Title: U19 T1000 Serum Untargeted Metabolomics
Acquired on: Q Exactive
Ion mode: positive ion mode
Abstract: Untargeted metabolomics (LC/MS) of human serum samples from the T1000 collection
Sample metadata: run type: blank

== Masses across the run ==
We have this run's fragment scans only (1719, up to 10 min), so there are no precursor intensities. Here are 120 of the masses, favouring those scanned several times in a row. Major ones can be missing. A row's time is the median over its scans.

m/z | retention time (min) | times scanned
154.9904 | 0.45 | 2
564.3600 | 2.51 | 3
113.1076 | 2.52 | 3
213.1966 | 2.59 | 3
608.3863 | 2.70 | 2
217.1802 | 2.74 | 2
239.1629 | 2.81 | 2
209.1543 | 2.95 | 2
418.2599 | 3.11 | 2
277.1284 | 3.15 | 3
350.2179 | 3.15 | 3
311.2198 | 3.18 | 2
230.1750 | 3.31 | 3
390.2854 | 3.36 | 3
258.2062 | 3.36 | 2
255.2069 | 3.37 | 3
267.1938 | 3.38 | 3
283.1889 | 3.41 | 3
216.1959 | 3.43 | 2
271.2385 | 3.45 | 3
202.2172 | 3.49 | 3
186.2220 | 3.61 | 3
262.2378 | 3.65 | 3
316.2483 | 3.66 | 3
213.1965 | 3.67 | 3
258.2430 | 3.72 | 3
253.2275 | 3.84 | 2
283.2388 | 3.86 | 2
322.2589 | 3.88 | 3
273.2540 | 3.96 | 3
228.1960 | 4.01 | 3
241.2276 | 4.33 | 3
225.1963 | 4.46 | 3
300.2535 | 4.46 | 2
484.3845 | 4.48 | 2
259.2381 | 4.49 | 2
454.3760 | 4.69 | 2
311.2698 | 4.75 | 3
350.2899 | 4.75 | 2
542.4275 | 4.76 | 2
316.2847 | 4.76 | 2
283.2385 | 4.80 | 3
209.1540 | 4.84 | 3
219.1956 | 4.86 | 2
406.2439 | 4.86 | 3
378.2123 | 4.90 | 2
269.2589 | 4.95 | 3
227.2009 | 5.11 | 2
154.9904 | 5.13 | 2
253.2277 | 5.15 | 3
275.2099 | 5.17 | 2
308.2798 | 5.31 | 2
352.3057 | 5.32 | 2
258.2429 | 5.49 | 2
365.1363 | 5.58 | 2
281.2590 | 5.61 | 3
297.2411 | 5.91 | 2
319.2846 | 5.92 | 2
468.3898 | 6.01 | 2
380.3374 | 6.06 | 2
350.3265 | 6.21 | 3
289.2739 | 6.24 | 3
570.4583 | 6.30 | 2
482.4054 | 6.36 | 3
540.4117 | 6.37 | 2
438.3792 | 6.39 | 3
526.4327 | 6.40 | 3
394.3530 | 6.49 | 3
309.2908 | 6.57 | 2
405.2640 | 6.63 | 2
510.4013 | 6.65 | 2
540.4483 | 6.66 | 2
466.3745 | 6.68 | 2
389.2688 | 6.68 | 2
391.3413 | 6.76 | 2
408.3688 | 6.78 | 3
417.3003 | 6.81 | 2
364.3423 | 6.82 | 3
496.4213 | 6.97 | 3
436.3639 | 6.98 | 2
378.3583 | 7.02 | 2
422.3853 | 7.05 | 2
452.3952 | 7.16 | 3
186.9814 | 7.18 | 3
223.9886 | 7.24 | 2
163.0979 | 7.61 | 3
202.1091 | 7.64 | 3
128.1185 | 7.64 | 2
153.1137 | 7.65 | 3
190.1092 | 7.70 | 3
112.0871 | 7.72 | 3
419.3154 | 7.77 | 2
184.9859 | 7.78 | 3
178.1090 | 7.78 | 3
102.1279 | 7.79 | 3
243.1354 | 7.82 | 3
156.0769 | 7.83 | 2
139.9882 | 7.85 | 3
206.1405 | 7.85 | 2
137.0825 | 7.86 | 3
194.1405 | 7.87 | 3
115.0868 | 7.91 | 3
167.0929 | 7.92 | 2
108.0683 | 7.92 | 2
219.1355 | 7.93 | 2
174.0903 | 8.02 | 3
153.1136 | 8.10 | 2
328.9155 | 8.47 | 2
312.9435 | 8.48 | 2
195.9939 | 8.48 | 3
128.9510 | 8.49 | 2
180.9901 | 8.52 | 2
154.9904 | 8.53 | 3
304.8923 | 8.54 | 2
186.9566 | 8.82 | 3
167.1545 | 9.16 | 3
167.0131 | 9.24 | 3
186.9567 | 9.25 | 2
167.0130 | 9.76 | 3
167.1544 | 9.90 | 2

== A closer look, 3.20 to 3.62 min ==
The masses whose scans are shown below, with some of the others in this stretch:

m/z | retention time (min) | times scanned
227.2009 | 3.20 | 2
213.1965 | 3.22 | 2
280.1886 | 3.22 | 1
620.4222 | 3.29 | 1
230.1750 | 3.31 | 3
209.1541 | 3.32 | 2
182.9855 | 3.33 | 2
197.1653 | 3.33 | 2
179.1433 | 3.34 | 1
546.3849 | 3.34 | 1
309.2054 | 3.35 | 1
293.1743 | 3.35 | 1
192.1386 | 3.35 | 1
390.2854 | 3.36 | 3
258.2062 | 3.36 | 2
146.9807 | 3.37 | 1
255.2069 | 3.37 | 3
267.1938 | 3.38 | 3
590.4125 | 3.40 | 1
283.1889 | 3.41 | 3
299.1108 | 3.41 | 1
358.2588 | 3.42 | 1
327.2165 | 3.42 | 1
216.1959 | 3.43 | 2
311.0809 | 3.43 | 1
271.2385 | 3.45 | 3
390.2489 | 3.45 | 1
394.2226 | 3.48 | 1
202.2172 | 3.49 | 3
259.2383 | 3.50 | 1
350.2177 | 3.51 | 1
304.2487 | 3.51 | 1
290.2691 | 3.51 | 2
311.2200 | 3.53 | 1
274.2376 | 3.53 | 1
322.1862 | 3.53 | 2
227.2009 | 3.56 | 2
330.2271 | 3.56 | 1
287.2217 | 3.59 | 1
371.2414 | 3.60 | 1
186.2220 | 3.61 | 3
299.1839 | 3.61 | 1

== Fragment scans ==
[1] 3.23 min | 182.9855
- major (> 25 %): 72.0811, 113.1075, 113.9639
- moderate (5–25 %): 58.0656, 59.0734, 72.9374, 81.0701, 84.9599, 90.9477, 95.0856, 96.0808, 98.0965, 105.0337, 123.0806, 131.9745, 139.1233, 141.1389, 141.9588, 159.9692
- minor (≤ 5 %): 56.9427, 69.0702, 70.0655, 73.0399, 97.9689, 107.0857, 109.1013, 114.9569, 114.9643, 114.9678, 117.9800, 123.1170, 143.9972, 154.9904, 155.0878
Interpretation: Likely inorganic or metal-containing ion. Estimated probability 0.80.

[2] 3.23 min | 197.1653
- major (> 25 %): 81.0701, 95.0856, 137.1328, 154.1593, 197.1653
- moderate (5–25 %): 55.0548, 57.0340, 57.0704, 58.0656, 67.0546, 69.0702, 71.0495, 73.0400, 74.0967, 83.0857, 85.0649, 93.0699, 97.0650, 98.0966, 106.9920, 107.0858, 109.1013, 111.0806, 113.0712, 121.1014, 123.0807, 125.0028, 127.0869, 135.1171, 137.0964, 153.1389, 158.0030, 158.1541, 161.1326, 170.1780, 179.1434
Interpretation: Tentative composition C11H21N2O+. Another ion of the same compound would help confirm this. Estimated probability 0.66.
Peak assignments: m/z 197.1653 precursor; m/z 158.1541 C9H20NO+; m/z 154.1593 C10H20N+; m/z 153.1389 C9H17N2+; m/z 137.1328 C10H17+; m/z 137.0964 C9H13O+; m/z 135.1171 C10H15+; m/z 127.0869 C6H11N2O+; m/z 123.0807 C8H11O+; m/z 121.1014 C9H13+; m/z 113.0712 C5H9N2O+; m/z 111.0806 C7H11O+; m/z 109.1013 C8H13+; m/z 107.0858 C8H11+; m/z 98.0966 C6H12N+; m/z 97.0650 C6H9O+; m/z 95.0856 C7H11+; m/z 93.0699 C7H9+; m/z 85.0649 C5H9O+; m/z 83.0857 C6H11+; m/z 81.0701 C6H9+; m/z 74.0967 C4H12N+; m/z 73.0400 C2H5N2O+; m/z 71.0495 C4H7O+; m/z 69.0702 C5H9+; m/z 67.0546 C5H7+; m/z 58.0656 C3H8N+; m/z 57.0704 C4H9+; m/z 57.0340 C3H5O+; m/z 55.0548 C4H7+

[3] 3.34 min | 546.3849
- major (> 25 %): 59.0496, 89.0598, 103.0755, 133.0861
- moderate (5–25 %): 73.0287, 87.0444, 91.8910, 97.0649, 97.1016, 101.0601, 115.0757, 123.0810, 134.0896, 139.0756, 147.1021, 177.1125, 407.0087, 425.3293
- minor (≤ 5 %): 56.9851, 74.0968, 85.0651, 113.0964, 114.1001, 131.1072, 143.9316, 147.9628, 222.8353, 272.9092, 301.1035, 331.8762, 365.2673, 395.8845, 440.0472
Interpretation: Tentative composition C25H56NO11+. Estimated probability 0.61.
Possible structures for C25H52O11 [M+NH4]+ (probability): CCCCOCCOCCOCCOCCOCCOCCOCCOCCOCCOCCOC: 0.24; none of these: 0.76
Peak assignments: m/z 177.1125 C8H17O4+; m/z 147.1021 C7H15O3+; m/z 139.0756 C8H11O2+; m/z 133.0861 C6H13O3+; m/z 131.1072 C7H15O2+; m/z 123.0810 C8H11O+; m/z 115.0757 C6H11O2+; m/z 113.0964 C7H13O+; m/z 103.0755 C5H11O2+; m/z 101.0601 C5H9O2+; m/z 97.1016 C7H13+; m/z 97.0649 C6H9O+; m/z 89.0598 C4H9O2+; m/z 87.0444 C4H7O2+; m/z 85.0651 C5H9O+; m/z 73.0287 C3H5O2+; m/z 59.0496 C3H7O+

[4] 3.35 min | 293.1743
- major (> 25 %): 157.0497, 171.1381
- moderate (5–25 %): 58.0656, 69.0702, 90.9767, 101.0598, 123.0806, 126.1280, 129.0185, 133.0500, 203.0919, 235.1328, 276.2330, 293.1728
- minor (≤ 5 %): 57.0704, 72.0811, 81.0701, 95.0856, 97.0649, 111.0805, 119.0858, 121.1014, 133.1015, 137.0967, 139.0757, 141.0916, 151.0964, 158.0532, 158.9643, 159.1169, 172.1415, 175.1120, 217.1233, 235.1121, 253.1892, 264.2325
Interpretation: Tentative composition C17H25O4+. Estimated probability 0.68.
Peak assignments: m/z 293.1728 precursor; m/z 235.1328 C14H19O3+; m/z 171.1381 C10H19O2+; m/z 159.1169 C12H15+; m/z 157.0497 C7H9O4+; m/z 133.0500 C5H9O4+; m/z 129.0185 C5H5O4+; m/z 123.0806 C8H11O+; m/z 121.1014 C9H13+; m/z 101.0598 C5H9O2+; m/z 95.0856 C7H11+; m/z 69.0702 C5H9+

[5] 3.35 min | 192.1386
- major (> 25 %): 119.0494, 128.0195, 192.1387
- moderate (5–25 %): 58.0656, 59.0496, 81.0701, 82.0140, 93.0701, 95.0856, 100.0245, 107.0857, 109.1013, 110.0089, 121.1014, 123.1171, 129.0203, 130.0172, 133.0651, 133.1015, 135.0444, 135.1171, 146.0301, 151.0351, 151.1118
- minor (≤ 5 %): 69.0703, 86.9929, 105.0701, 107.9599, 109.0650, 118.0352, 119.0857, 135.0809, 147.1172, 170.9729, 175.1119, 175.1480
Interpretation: Tentative composition C12H18NO+. Possibly formed in the source.

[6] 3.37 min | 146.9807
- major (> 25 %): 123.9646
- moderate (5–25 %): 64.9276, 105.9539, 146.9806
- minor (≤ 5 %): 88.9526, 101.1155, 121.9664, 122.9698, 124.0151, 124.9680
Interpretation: Likely inorganic or metal-containing ion. Estimated probability 0.80.

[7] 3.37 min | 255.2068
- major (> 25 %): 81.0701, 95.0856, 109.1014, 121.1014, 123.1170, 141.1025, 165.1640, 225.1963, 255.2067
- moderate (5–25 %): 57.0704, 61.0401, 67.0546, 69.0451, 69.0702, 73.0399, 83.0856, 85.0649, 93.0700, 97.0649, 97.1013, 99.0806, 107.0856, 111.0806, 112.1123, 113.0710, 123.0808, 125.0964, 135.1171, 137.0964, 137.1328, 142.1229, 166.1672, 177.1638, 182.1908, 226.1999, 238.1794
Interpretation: Tentative composition C14H27N2O2+. Estimated probability 0.81.
Peak assignments: m/z 255.2067 precursor; m/z 225.1963 C13H25N2O+; m/z 182.1908 C12H24N+; m/z 177.1638 C13H21+; m/z 165.1640 C12H21+; m/z 142.1229 C8H16NO+; m/z 141.1025 C7H13N2O+; m/z 137.1328 C10H17+; m/z 137.0964 C9H13O+; m/z 135.1171 C10H15+; m/z 125.0964 C8H13O+; m/z 123.1170 C9H15+; m/z 123.0808 C8H11O+; m/z 121.1014 C9H13+; m/z 113.0710 C5H9N2O+; m/z 112.1123 C7H14N+; m/z 111.0806 C7H11O+; m/z 109.1014 C8H13+; m/z 107.0856 C8H11+; m/z 99.0806 C6H11O+; m/z 97.1013 C7H13+; m/z 97.0649 C6H9O+; m/z 95.0856 C7H11+; m/z 93.0700 C7H9+; m/z 85.0649 C5H9O+; m/z 83.0856 C6H11+; m/z 81.0701 C6H9+; m/z 73.0399 C2H5N2O+; m/z 69.0702 C5H9+; m/z 69.0451 C3H5N2+; m/z 67.0546 C5H7+; m/z 57.0704 C4H9+

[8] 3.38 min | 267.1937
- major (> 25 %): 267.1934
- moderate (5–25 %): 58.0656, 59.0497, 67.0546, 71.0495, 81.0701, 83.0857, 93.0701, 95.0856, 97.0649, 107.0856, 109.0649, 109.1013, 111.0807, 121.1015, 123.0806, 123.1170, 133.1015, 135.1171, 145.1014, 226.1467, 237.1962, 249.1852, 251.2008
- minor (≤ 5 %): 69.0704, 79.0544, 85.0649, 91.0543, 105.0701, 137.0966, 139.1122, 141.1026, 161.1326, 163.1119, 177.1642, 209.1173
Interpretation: Tentative composition C14H28NaO3+. Another ion of the same compound would help confirm this. Estimated probability 0.74.
Peak assignments: m/z 267.1934 precursor; m/z 177.1642 C13H21+; m/z 161.1326 C12H17+; m/z 139.1122 C9H15O+; m/z 137.0966 C9H13O+; m/z 135.1171 C10H15+; m/z 133.1015 C10H13+; m/z 123.1170 C9H15+; m/z 123.0806 C8H11O+; m/z 121.1015 C9H13+; m/z 111.0807 C7H11O+; m/z 109.1013 C8H13+; m/z 109.0649 C7H9O+; m/z 107.0856 C8H11+; m/z 105.0701 C8H9+; m/z 97.0649 C6H9O+; m/z 95.0856 C7H11+; m/z 93.0701 C7H9+; m/z 91.0543 C7H7+; m/z 85.0649 C5H9O+; m/z 83.0857 C6H11+; m/z 81.0701 C6H9+; m/z 79.0544 C6H7+; m/z 71.0495 C4H7O+; m/z 69.0704 C5H9+; m/z 67.0546 C5H7+; m/z 59.0497 C3H7O+

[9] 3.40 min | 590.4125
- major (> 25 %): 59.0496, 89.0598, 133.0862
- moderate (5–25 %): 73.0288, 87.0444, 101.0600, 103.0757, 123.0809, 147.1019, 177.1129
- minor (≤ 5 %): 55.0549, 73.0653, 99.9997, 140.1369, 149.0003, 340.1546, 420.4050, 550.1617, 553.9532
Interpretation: Ion C27H60NO12+, likely [M+NH4]+ of C27H56O12; structure open. Estimated probability 0.95. Likely class: Organooxygen compounds.
Peak assignments: m/z 177.1129 C8H17O4+; m/z 147.1019 C7H15O3+; m/z 133.0862 C6H13O3+; m/z 123.0809 C8H11O+; m/z 103.0757 C5H11O2+; m/z 101.0600 C5H9O2+; m/z 89.0598 C4H9O2+; m/z 87.0444 C4H7O2+; m/z 73.0288 C3H5O2+; m/z 59.0496 C3H7O+; m/z 55.0549 C4H7+

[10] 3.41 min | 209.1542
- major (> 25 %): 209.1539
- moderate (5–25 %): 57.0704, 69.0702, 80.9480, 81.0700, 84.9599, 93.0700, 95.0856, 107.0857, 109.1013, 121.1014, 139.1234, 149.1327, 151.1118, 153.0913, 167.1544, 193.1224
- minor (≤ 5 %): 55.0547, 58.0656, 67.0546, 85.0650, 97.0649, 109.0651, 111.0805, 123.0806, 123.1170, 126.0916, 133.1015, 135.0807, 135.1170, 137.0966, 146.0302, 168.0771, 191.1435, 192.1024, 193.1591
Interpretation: Ion C13H21O2+, likely [M+H]+ of C13H20O2; structure open. Estimated probability 0.85.
Peak assignments: m/z 209.1539 precursor; m/z 193.1224 C12H17O2+; m/z 191.1435 C13H19O+; m/z 153.0913 C9H13O2+; m/z 151.1118 C10H15O+; m/z 149.1327 C11H17+; m/z 137.0966 C9H13O+; m/z 135.1170 C10H15+; m/z 135.0807 C9H11O+; m/z 133.1015 C10H13+; m/z 123.1170 C9H15+; m/z 123.0806 C8H11O+; m/z 121.1014 C9H13+; m/z 111.0805 C7H11O+; m/z 109.1013 C8H13+; m/z 109.0651 C7H9O+; m/z 107.0857 C8H11+; m/z 97.0649 C6H9O+; m/z 95.0856 C7H11+; m/z 93.0700 C7H9+; m/z 85.0650 C5H9O+; m/z 81.0700 C6H9+; m/z 69.0702 C5H9+; m/z 67.0546 C5H7+; m/z 57.0704 C4H9+; m/z 55.0547 C4H7+

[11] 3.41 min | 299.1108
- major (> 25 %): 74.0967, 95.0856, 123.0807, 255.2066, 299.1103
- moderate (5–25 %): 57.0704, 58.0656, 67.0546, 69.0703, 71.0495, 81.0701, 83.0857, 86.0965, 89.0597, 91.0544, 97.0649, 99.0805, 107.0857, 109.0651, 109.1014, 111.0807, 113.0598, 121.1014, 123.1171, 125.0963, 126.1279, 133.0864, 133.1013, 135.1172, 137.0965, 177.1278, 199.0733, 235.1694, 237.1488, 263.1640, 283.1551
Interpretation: By mass alone: 137.0965 C9H13O+, 135.1172 C10H15+, 133.1013 C10H13+, 133.0864 C6H13O3+, 125.0963 C8H13O+, 123.1171 C9H15+, 123.0807 C8H11O+, 121.1014 C9H13+, 111.0807 C7H11O+, 109.1014 C8H13+, 109.0651 C7H9O+, 107.0857 C8H11+, 97.0649 C6H9O+, 95.0856 C7H11+, 91.0544 C7H7+, 89.0597 C4H9O2+, 86.0965 C5H12N+, 83.0857 C6H11+, 81.0701 C6H9+, 74.0967 C4H12N+, 71.0495 C4H7O+, 69.0703 C5H9+, 67.0546 C5H7+, 58.0656 C3H8N+, 57.0704 C4H9+. Possible markers: 133.0864 (polyethylene glycol unit), 91.0544 (benzyl or tropylium), 89.0597 (polyethylene glycol unit). No confident formula. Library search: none.

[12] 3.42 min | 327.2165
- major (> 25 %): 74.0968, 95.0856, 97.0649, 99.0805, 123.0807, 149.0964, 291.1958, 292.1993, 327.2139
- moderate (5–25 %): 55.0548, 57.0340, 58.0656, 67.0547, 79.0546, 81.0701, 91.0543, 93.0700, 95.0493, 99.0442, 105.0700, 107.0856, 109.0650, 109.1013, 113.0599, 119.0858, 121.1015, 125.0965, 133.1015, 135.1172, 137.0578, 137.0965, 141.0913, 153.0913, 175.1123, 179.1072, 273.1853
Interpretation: Ion C18H31O5+, likely [M+H]+ of C18H30O5; structure open. Estimated probability 0.86.
Peak assignments: m/z 327.2139 precursor; m/z 291.1958 C18H27O3+; m/z 273.1853 C18H25O2+; m/z 179.1072 C11H15O2+; m/z 175.1123 C12H15O+; m/z 153.0913 C9H13O2+; m/z 149.0964 C10H13O+; m/z 141.0913 C8H13O2+; m/z 137.0965 C9H13O+; m/z 135.1172 C10H15+; m/z 133.1015 C10H13+; m/z 125.0965 C8H13O+; m/z 123.0807 C8H11O+; m/z 121.1015 C9H13+; m/z 119.0858 C9H11+; m/z 113.0599 C6H9O2+; m/z 109.1013 C8H13+; m/z 109.0650 C7H9O+; m/z 107.0856 C8H11+; m/z 105.0700 C8H9+; m/z 99.0805 C6H11O+; m/z 99.0442 C5H7O2+; m/z 97.0649 C6H9O+; m/z 95.0856 C7H11+; m/z 95.0493 C6H7O+; m/z 93.0700 C7H9+; m/z 91.0543 C7H7+; m/z 81.0701 C6H9+; m/z 79.0546 C6H7+; m/z 67.0547 C5H7+; m/z 57.0340 C3H5O+; m/z 55.0548 C4H7+

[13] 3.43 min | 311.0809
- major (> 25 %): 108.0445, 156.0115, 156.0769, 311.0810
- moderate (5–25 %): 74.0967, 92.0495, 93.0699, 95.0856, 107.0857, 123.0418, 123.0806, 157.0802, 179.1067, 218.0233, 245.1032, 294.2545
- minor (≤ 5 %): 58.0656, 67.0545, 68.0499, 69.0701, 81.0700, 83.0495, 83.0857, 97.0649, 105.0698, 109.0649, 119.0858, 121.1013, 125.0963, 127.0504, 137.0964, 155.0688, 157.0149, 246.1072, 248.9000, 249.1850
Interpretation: Formula C12H14N4O4S, ion [M+H]+. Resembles Sulfadimethoxine (COc1cc(NS(=O)(=O)c2ccc(N)cc2)nc(OC)n1) but not peak for peak; possibly an isomer. Ambiguous: Sulfadoxine (COc1ncnc(NS(=O)(=O)c2ccc(N)cc2)c1OC) fits too.
Peak assignments: m/z 311.0810 precursor; m/z 245.1032 C12H13N4O2+; m/z 218.0233 C6H8N3O4S+; m/z 156.0769 C6H10N3O2+; m/z 156.0115 C6H6NO2S+; m/z 127.0504 C5H7N2O2+; m/z 108.0445 C6H6NO+; m/z 92.0495 C6H6N+

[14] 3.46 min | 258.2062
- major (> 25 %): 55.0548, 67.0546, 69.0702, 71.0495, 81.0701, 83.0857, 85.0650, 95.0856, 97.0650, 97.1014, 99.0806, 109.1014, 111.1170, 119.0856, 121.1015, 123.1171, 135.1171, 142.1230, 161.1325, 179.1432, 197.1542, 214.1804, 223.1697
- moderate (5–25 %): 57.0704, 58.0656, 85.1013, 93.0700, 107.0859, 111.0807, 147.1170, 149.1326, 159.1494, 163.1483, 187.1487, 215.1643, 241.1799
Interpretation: The ion is C14H28NO3+. Estimated probability 1.00.
Peak assignments: m/z 241.1799 C14H25O3+; m/z 223.1697 C14H23O2+; m/z 215.1643 C12H23O3+; m/z 214.1804 C12H24NO2+; m/z 197.1542 C12H21O2+; m/z 187.1487 C14H19+; m/z 179.1432 C12H19O+; m/z 163.1483 C12H19+; m/z 161.1325 C12H17+; m/z 149.1326 C11H17+; m/z 147.1170 C11H15+; m/z 135.1171 C10H15+; m/z 123.1171 C9H15+; m/z 121.1015 C9H13+; m/z 119.0856 C9H11+; m/z 111.1170 C8H15+; m/z 111.0807 C7H11O+; m/z 109.1014 C8H13+; m/z 107.0859 C8H11+; m/z 99.0806 C6H11O+; m/z 97.1014 C7H13+; m/z 97.0650 C6H9O+; m/z 95.0856 C7H11+; m/z 93.0700 C7H9+; m/z 85.1013 C6H13+; m/z 85.0650 C5H9O+; m/z 83.0857 C6H11+; m/z 81.0701 C6H9+; m/z 71.0495 C4H7O+; m/z 69.0702 C5H9+; m/z 67.0546 C5H7+; m/z 57.0704 C4H9+; m/z 55.0548 C4H7+

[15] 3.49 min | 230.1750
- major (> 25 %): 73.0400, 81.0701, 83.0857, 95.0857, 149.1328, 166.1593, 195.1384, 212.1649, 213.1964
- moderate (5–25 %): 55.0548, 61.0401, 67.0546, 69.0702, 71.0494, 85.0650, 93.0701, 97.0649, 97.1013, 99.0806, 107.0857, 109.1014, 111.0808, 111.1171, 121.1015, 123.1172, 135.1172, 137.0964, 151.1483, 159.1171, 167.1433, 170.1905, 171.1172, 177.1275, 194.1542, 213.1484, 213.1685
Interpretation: The ion is C12H24NO3+. Estimated probability 0.98.
Peak assignments: m/z 213.1484 C12H21O3+; m/z 212.1649 C12H22NO2+; m/z 195.1384 C12H19O2+; m/z 194.1542 C12H20NO+; m/z 177.1275 C12H17O+; m/z 167.1433 C11H19O+; m/z 166.1593 C11H20N+; m/z 159.1171 C12H15+; m/z 151.1483 C11H19+; m/z 149.1328 C11H17+; m/z 137.0964 C9H13O+; m/z 135.1172 C10H15+; m/z 123.1172 C9H15+; m/z 121.1015 C9H13+; m/z 111.1171 C8H15+; m/z 111.0808 C7H11O+; m/z 109.1014 C8H13+; m/z 107.0857 C8H11+; m/z 99.0806 C6H11O+; m/z 97.1013 C7H13+; m/z 97.0649 C6H9O+; m/z 95.0857 C7H11+; m/z 93.0701 C7H9+; m/z 85.0650 C5H9O+; m/z 83.0857 C6H11+; m/z 81.0701 C6H9+; m/z 71.0494 C4H7O+; m/z 69.0702 C5H9+; m/z 67.0546 C5H7+; m/z 55.0548 C4H7+

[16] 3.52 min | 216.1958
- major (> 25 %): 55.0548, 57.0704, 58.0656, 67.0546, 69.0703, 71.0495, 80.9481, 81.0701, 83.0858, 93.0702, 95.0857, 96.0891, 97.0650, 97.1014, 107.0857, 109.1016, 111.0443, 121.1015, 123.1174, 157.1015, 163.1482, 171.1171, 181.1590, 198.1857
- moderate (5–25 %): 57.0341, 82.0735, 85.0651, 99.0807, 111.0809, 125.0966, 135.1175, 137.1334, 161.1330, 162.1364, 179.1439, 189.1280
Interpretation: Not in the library, but it fragments like 12-Hydroxy lauric acid (O=C(O)CCCCCCCCCCCO) offset by -0.9840 = +HN -O. (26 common, 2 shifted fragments) So [M+H]+ of C12H25NO2. The link is tentative.
Peak assignments: m/z 198.1857 C12H24NO+; m/z 181.1590 C12H21O+; m/z 163.1482 C12H19+; m/z 135.1175 C10H15+; m/z 123.1174 C9H15+; m/z 121.1015 C9H13+; m/z 111.0809 C7H11O+; m/z 109.1016 C8H13+; m/z 107.0857 C8H11+; m/z 99.0807 C6H11O+; m/z 97.1014 C7H13+; m/z 97.0650 C6H9O+; m/z 95.0857 C7H11+; m/z 93.0702 C7H9+; m/z 85.0651 C5H9O+; m/z 83.0858 C6H11+; m/z 81.0701 C6H9+; m/z 71.0495 C4H7O+; m/z 69.0703 C5H9+; m/z 67.0546 C5H7+; m/z 58.0656 C3H8N+; m/z 57.0704 C4H9+; m/z 57.0341 C3H5O+; m/z 55.0548 C4H7+

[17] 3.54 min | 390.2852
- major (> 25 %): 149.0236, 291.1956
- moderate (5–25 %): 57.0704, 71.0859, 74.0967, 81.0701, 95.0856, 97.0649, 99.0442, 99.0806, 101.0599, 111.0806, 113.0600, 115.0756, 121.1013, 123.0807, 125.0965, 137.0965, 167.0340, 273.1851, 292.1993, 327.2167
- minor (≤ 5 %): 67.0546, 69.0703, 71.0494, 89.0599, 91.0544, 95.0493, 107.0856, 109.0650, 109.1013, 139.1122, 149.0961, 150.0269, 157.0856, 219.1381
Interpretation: The ion is C20H40NO6+. Another ion of the same compound would help confirm this. Estimated probability 0.90.
Peak assignments: m/z 327.2167 C18H31O5+; m/z 291.1956 C18H27O3+; m/z 273.1851 C18H25O2+; m/z 167.0340 C8H7O4+; m/z 149.0236 C8H5O3+; m/z 137.0965 C9H13O+; m/z 125.0965 C8H13O+; m/z 123.0807 C8H11O+; m/z 121.1013 C9H13+; m/z 115.0756 C6H11O2+; m/z 113.0600 C6H9O2+; m/z 111.0806 C7H11O+; m/z 109.1013 C8H13+; m/z 109.0650 C7H9O+; m/z 107.0856 C8H11+; m/z 101.0599 C5H9O2+; m/z 99.0806 C6H11O+; m/z 99.0442 C5H7O2+; m/z 97.0649 C6H9O+; m/z 95.0856 C7H11+; m/z 81.0701 C6H9+; m/z 74.0967 C4H12N+; m/z 71.0859 C5H11+; m/z 57.0704 C4H9+

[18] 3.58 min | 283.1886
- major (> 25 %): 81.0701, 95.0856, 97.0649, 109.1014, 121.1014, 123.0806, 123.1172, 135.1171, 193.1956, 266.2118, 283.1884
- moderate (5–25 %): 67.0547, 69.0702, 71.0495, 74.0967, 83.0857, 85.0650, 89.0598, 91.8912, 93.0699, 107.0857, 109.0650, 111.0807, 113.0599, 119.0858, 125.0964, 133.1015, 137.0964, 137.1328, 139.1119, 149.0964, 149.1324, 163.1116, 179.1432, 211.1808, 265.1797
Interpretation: By mass alone: 149.1324 C11H17+, 139.1119 C9H15O+, 107.0857 C8H11+, 97.0649 C6H9O+, 95.0856 C7H11+, 93.0699 C7H9+, 89.0598 C4H9O2+, 85.0650 C5H9O+, 83.0857 C6H11+, 81.0701 C6H9+, 74.0967 C4H12N+, 71.0495 C4H7O+, 69.0702 C5H9+, 67.0547 C5H7+. No confident formula. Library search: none.

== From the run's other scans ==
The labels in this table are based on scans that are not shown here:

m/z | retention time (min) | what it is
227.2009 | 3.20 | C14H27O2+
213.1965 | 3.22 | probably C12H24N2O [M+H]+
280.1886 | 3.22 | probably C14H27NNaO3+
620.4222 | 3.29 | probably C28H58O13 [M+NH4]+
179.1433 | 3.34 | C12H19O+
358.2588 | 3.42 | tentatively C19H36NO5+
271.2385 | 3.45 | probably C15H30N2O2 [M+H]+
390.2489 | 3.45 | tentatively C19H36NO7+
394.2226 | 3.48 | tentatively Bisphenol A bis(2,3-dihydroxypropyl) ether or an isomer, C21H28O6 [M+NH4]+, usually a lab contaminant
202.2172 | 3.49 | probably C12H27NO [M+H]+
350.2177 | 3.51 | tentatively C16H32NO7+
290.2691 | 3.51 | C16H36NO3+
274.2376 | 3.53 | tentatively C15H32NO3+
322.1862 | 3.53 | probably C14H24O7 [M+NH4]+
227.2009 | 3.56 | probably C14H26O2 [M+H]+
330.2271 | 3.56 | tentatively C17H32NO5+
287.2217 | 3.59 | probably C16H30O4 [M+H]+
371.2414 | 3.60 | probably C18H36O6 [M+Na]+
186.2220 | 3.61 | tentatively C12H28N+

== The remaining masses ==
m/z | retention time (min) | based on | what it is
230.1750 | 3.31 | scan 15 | C12H24NO3+
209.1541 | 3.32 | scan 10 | probably C13H20O2 [M+H]+
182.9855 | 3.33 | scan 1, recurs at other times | probably an inorganic or metal-containing ion (perhaps background, or a peak's tail)
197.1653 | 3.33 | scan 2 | tentatively C11H21N2O+
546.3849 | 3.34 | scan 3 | tentatively C25H56NO11+
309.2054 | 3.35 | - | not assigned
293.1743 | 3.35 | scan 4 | tentatively C17H25O4+
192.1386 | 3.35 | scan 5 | tentatively C12H18NO+
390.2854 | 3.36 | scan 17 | probably C20H40NO6+
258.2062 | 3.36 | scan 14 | C14H28NO3+
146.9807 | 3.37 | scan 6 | probably an inorganic or metal-containing ion
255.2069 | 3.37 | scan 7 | tentatively C14H27N2O2+
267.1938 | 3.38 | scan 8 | tentatively C14H28NaO3+
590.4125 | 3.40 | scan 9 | probably C27H56O12 [M+NH4]+
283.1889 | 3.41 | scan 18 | not assigned
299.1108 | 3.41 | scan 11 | not assigned
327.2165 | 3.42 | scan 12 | probably C18H30O5 [M+H]+
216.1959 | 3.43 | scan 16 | probably C12H25NO2 [M+H]+
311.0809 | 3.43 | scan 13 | tentatively Sulfadimethoxine or an isomer, C12H14N4O4S [M+H]+, often an added standard
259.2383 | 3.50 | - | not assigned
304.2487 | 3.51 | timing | probably [M+NH4]+ of the molecule that gives 287.2217 (C16H30O4)
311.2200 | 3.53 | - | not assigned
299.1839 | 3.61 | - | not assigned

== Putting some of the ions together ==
- At 3.59 min, 2 masses probably come from one molecule, C16H30O4: 287.2217 [M+H]+ and 304.2487 [M+NH4]+.